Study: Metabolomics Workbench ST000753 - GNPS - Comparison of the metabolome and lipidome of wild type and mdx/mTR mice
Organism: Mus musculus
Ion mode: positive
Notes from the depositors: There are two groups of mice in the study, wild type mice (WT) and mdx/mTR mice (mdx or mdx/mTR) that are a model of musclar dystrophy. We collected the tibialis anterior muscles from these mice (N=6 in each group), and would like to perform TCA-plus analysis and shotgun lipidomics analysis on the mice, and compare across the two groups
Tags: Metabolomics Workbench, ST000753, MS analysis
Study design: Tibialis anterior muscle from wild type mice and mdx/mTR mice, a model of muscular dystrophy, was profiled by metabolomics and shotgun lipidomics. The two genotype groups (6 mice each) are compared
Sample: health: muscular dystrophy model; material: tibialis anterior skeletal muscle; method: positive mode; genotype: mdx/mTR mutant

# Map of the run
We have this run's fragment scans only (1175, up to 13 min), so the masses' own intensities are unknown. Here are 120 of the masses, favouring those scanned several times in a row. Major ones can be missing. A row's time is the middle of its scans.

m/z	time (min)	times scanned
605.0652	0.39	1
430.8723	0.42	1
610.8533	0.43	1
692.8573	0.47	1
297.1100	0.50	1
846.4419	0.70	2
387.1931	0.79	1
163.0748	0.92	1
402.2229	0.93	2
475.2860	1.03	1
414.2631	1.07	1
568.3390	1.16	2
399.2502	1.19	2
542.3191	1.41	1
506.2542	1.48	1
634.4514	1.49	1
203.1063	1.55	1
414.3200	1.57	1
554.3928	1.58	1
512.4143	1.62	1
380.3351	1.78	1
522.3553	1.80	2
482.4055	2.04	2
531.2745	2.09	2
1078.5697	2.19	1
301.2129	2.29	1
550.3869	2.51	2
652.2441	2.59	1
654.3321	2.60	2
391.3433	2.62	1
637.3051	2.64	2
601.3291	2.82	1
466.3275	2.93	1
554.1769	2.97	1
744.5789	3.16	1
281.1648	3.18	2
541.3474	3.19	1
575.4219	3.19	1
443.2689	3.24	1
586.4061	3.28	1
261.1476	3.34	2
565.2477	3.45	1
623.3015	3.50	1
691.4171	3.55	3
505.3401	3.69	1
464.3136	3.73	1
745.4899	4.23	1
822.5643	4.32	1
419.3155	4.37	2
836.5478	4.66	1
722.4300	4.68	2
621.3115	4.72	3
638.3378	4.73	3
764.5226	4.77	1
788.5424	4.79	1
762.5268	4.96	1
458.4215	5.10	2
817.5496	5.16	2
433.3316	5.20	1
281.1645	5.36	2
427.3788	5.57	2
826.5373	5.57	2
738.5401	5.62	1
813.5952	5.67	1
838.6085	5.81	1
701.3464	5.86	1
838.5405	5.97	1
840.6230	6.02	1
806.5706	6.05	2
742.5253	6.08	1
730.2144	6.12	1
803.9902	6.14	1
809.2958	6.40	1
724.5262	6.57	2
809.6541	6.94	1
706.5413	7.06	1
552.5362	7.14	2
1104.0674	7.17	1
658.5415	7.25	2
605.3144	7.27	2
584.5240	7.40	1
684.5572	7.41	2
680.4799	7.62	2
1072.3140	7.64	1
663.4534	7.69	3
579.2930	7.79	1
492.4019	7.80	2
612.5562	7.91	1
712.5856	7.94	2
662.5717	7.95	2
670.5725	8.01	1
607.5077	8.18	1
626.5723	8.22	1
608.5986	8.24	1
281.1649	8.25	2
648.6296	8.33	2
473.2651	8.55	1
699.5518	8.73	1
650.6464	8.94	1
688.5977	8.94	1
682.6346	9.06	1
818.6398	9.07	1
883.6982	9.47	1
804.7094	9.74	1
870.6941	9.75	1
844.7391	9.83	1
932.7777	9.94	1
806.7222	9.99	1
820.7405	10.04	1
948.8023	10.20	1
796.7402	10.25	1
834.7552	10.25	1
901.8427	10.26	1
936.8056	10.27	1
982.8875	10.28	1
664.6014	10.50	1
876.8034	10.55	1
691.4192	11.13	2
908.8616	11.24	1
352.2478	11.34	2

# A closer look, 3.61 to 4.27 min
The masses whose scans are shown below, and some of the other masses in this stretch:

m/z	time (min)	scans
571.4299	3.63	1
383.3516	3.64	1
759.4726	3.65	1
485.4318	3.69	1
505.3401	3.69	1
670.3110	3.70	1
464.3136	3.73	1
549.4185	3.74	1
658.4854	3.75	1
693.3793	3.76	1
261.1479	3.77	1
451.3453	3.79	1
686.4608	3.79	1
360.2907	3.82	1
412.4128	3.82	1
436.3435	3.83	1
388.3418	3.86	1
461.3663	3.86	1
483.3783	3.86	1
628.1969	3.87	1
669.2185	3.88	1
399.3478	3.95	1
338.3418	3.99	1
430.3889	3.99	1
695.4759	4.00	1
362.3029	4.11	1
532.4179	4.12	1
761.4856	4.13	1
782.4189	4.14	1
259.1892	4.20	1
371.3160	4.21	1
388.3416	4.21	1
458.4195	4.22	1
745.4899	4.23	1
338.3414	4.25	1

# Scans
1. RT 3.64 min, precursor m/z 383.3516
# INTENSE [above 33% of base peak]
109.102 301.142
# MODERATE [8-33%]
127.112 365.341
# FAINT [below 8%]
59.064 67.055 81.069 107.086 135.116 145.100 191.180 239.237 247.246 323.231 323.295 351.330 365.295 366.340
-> Best ion formula, uncertain: C24H47O3+.

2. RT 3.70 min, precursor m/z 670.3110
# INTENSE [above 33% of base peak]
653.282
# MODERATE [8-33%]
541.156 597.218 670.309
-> Mass differences fit NH3 to 653.282. Ranked ion formulas (unconfirmed): C36H43F3N3O6+, score 0.11; C36H45N3NaO8+, score 0.11. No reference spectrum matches.

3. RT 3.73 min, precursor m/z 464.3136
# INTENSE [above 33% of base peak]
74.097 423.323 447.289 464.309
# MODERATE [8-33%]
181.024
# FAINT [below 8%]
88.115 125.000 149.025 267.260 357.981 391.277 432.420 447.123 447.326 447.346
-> Best ion formula, uncertain: C23H47NO6P+. This spectrum alone may not be enough to confirm it. (p = 0.58).
Assigned peaks: 464.309 C23H47NO6P+ precursor; 447.289 C23H44O6P+ (loss of NH3); 74.097 C4H12N+

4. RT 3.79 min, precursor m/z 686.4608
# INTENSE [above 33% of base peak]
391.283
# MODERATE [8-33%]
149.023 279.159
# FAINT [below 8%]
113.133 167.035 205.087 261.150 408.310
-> Best ion formula, uncertain: C40H64NO8+. Another ion of the same compound would help confirm this. (p = 0.54).
Assigned peaks: 408.310 C24H42NO4+; 391.283 C24H39O4+; 279.159 C16H23O4+; 205.087 C12H13O3+; 167.035 C8H7O4+; 149.023 C8H5O3+

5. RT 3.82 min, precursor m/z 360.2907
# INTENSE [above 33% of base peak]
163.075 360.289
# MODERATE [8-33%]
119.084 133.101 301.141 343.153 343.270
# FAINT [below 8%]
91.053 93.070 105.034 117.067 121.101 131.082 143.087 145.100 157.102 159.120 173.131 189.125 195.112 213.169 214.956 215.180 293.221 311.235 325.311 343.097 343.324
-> Best ion formula, uncertain: C23H38NO2+.

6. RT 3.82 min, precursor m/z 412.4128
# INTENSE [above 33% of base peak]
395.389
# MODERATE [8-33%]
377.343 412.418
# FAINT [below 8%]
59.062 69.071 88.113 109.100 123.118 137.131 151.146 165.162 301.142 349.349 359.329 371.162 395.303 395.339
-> Ranked ion formulas (unconfirmed): C26H54NO2+, score 0.45. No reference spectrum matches.

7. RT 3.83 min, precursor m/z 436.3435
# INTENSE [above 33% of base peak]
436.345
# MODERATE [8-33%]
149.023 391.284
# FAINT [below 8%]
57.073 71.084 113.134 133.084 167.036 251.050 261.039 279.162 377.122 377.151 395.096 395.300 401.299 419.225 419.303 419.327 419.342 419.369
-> Ion C26H46NO4+, likely [M+NH4]+ of C26H42O4; structure open. A better scan would help confirm this. (p = 0.81).
Assigned peaks: 436.345 C26H46NO4+ precursor; 391.284 C24H39O4+ (loss of C2H7N); 149.023 C8H5O3+

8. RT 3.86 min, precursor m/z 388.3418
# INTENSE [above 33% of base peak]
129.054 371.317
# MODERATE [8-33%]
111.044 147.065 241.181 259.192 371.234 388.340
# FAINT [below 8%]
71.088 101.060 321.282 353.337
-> Likely Di(2-ethylhexyl) adipate, CCCCC(CC)COC(=O)CCCCC(=O)OCC(CC)CCCC (C22H42O4, [M+NH4]+). (p = 0.84).
Chance of each structure for C22H42O4 [M+NH4]+: Di(2-ethylhexyl) adipate, CCCCC(CC)COC(=O)CCCCC(=O)OCC(CC)CCCC 0.84; Dioctyl adipate, CCCCCCCCOC(=O)CCCCC(=O)OCCCCCCCC 0.07; something else 0.09
Assigned peaks: 388.340 C22H46NO4+ precursor; 371.317 C22H43O4+ (loss of NH3); 259.192 C14H27O4+ (piece *OC(=O)CCCCC(=O)OCC(CC)CCCC); 147.065 C6H11O4+; 129.054 C6H9O3+; 111.044 C6H7O2+; 101.060 C5H9O2+

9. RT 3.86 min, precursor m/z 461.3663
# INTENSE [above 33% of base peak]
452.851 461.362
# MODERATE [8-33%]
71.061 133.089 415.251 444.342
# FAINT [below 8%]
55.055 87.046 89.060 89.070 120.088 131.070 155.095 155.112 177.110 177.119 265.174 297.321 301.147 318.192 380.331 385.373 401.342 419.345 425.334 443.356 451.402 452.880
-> Small ions: 89.060 C4H9O2+, 71.061 C3H7N2+. No formula scored well. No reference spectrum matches.

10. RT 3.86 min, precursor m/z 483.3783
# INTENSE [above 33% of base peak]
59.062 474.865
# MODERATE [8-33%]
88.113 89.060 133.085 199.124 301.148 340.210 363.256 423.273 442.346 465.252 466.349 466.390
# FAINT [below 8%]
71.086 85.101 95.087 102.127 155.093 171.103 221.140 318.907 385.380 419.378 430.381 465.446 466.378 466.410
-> Small ions: 89.060 C4H9O2+, 88.113 C5H14N+. No formula scored well. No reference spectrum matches.

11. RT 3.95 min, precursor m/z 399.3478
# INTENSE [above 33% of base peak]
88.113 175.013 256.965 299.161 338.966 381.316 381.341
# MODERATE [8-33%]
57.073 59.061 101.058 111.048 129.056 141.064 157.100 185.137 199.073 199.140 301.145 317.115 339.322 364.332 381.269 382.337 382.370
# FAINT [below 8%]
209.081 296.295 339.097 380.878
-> Best ion formula, uncertain: C24H47O4+. A better scan would help confirm this.

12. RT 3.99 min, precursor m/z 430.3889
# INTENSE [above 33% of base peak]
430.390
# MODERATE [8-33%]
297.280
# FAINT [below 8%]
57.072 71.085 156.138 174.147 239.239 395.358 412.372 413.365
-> Ion formula C25H52NO4+; adduct and structure open. (p = 1.00).
Assigned peaks: 430.390 C25H52NO4+ precursor; 413.365 C25H49O4+ (loss of NH3); 297.280 C19H37O2+ (loss of C6H15NO2); 156.138 C9H18NO+

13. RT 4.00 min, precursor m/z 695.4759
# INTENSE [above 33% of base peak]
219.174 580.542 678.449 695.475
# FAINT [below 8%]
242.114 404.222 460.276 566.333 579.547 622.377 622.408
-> Best ion formula, uncertain: C40H63N4O6+. (p = 0.67).
Assigned peaks: 695.475 C40H63N4O6+ precursor; 678.449 C40H60N3O6+ (loss of NH3); 242.114 C10H16N3O4+; 219.174 C15H23O+

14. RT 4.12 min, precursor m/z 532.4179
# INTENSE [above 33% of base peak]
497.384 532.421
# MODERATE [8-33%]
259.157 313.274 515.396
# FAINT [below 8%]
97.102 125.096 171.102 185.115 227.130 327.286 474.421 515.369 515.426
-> Ion formula C29H58NO7+; adduct and structure open. (p = 1.00).
Assigned peaks: 532.421 C29H58NO7+ precursor; 515.396 C29H55O7+ (loss of NH3); 497.384 C29H53O6+ (loss of H2O + NH3); 313.274 C19H37O3+; 259.157 C16H21NO2+•; 171.102 C9H15O3+; 125.096 C8H13O+

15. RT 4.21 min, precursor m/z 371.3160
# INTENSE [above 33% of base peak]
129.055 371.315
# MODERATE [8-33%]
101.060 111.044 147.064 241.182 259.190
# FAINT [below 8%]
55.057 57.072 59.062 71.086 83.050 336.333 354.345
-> C22H42O4, seen as [M+H]+. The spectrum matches Di(2-ethylhexyl) adipate, CCCCC(CC)COC(=O)CCCCC(=O)OCC(CC)CCCC (MSI level 2). No standard was run, so an isomer is possible.
Assigned peaks: 371.315 C22H43O4+ precursor; 259.190 C14H27O4+ (piece *OC(=O)CCCCC(=O)OCC(CC)CCCC); 129.055 C6H9O3+; 111.044 C6H7O2+; 101.060 C5H9O2+; 83.050 C5H7O+; 71.086 C5H11+

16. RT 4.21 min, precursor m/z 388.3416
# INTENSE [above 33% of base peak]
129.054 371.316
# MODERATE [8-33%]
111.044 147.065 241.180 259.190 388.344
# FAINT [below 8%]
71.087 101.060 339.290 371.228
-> Elutes with scan 15, and together they fit one molecule, C22H42O4, as [M+H]+ there and [M+NH4]+ here. That would make the ion C22H46NO4+.
Assigned peaks: 388.344 C22H46NO4+ precursor; 371.316 C22H43O4+ (loss of NH3); 259.190 C14H27O4+ (loss of C8H19N); 147.065 C6H11O4+; 129.054 C6H9O3+; 111.044 C6H7O2+; 101.060 C5H9O2+

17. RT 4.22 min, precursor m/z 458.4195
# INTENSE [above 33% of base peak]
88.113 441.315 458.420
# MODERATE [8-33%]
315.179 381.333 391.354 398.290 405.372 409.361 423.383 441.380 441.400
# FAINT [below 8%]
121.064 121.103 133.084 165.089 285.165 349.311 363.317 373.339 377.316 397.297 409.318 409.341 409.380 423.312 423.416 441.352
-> Best ion formula, uncertain: C27H56NO4+. A better scan would help confirm this.

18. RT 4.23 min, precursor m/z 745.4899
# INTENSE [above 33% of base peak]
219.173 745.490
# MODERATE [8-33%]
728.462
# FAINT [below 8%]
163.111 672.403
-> Tentatively CC(C)(C)c1cc(Cn2c(=O)n(Cc3cc(C(C)(C)C)c(O)c(C(C)(C)C)c3)c(=O)n(Cc3cc(C(C)(C)C)c(O)c(C(C)(C)C)c3)c2=O)ccc1O (C44H61N3O6, [M+NH4]+). (p = 0.67).
Chance of each structure for C44H61N3O6 [M+NH4]+: CC(C)(C)c1cc(Cn2c(=O)n(Cc3cc(C(C)(C)C)c(O)c(C(C)(C)C)c3)c(=O)n(Cc3cc(C(C)(C)C)c(O)c(C(C)(C)C)c3)c2=O)ccc1O 0.67; something else 0.33
Assigned peaks: 745.490 C44H65N4O6+ precursor; 728.462 C44H62N3O6+ (loss of NH3)

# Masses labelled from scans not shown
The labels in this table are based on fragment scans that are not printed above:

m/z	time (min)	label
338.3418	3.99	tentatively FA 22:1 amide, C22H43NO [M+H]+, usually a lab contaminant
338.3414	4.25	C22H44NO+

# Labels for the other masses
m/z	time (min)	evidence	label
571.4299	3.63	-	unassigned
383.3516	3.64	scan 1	tentatively C24H47O3+
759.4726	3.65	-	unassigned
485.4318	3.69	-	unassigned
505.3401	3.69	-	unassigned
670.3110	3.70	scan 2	unassigned
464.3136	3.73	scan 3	tentatively C23H47NO6P+
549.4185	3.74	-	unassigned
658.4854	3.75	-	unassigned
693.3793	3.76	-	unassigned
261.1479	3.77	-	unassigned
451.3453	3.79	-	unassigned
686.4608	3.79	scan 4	tentatively C40H64NO8+
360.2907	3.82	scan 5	tentatively C23H38NO2+
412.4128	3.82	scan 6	unassigned
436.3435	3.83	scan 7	probably C26H42O4 [M+NH4]+
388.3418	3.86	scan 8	likely Di(2-ethylhexyl) adipate, C22H42O4 [M+NH4]+, usually a lab contaminant
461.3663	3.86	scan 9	unassigned
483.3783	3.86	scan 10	unassigned
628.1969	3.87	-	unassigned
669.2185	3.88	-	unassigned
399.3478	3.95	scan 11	tentatively C24H47O4+
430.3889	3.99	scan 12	C25H52NO4+
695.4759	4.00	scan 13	tentatively C40H63N4O6+
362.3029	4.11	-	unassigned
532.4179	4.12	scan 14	C29H58NO7+
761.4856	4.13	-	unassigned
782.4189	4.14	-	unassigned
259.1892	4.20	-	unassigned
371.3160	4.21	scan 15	putatively Di(2-ethylhexyl) adipate, C22H42O4 [M+H]+, usually a lab contaminant
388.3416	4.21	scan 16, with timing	probably [M+NH4]+ of the molecule that gives 371.3160 (putatively Di(2-ethylhexyl) adipate), usually a lab contaminant
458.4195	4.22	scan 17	tentatively C27H56NO4+
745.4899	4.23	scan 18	tentatively CC(C)(C)c1cc(Cn2c(=O)n(Cc3cc(C(C)(C)C)c(O)c(C(C)(C)C)c3)c(=O)n(Cc3cc(C(C)(C)C)c(O)c(C(C)(C)C)c3)c2=O)ccc1O, C44H61N3O6 [M+NH4]+, usually a lab contaminant

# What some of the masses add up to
- At 4.21 min, 2 masses probably come from one molecule, putatively Di(2-ethylhexyl) adipate (C22H42O4), usually a lab contaminant: 371.3160 [M+H]+ and 388.3416 [M+NH4]+.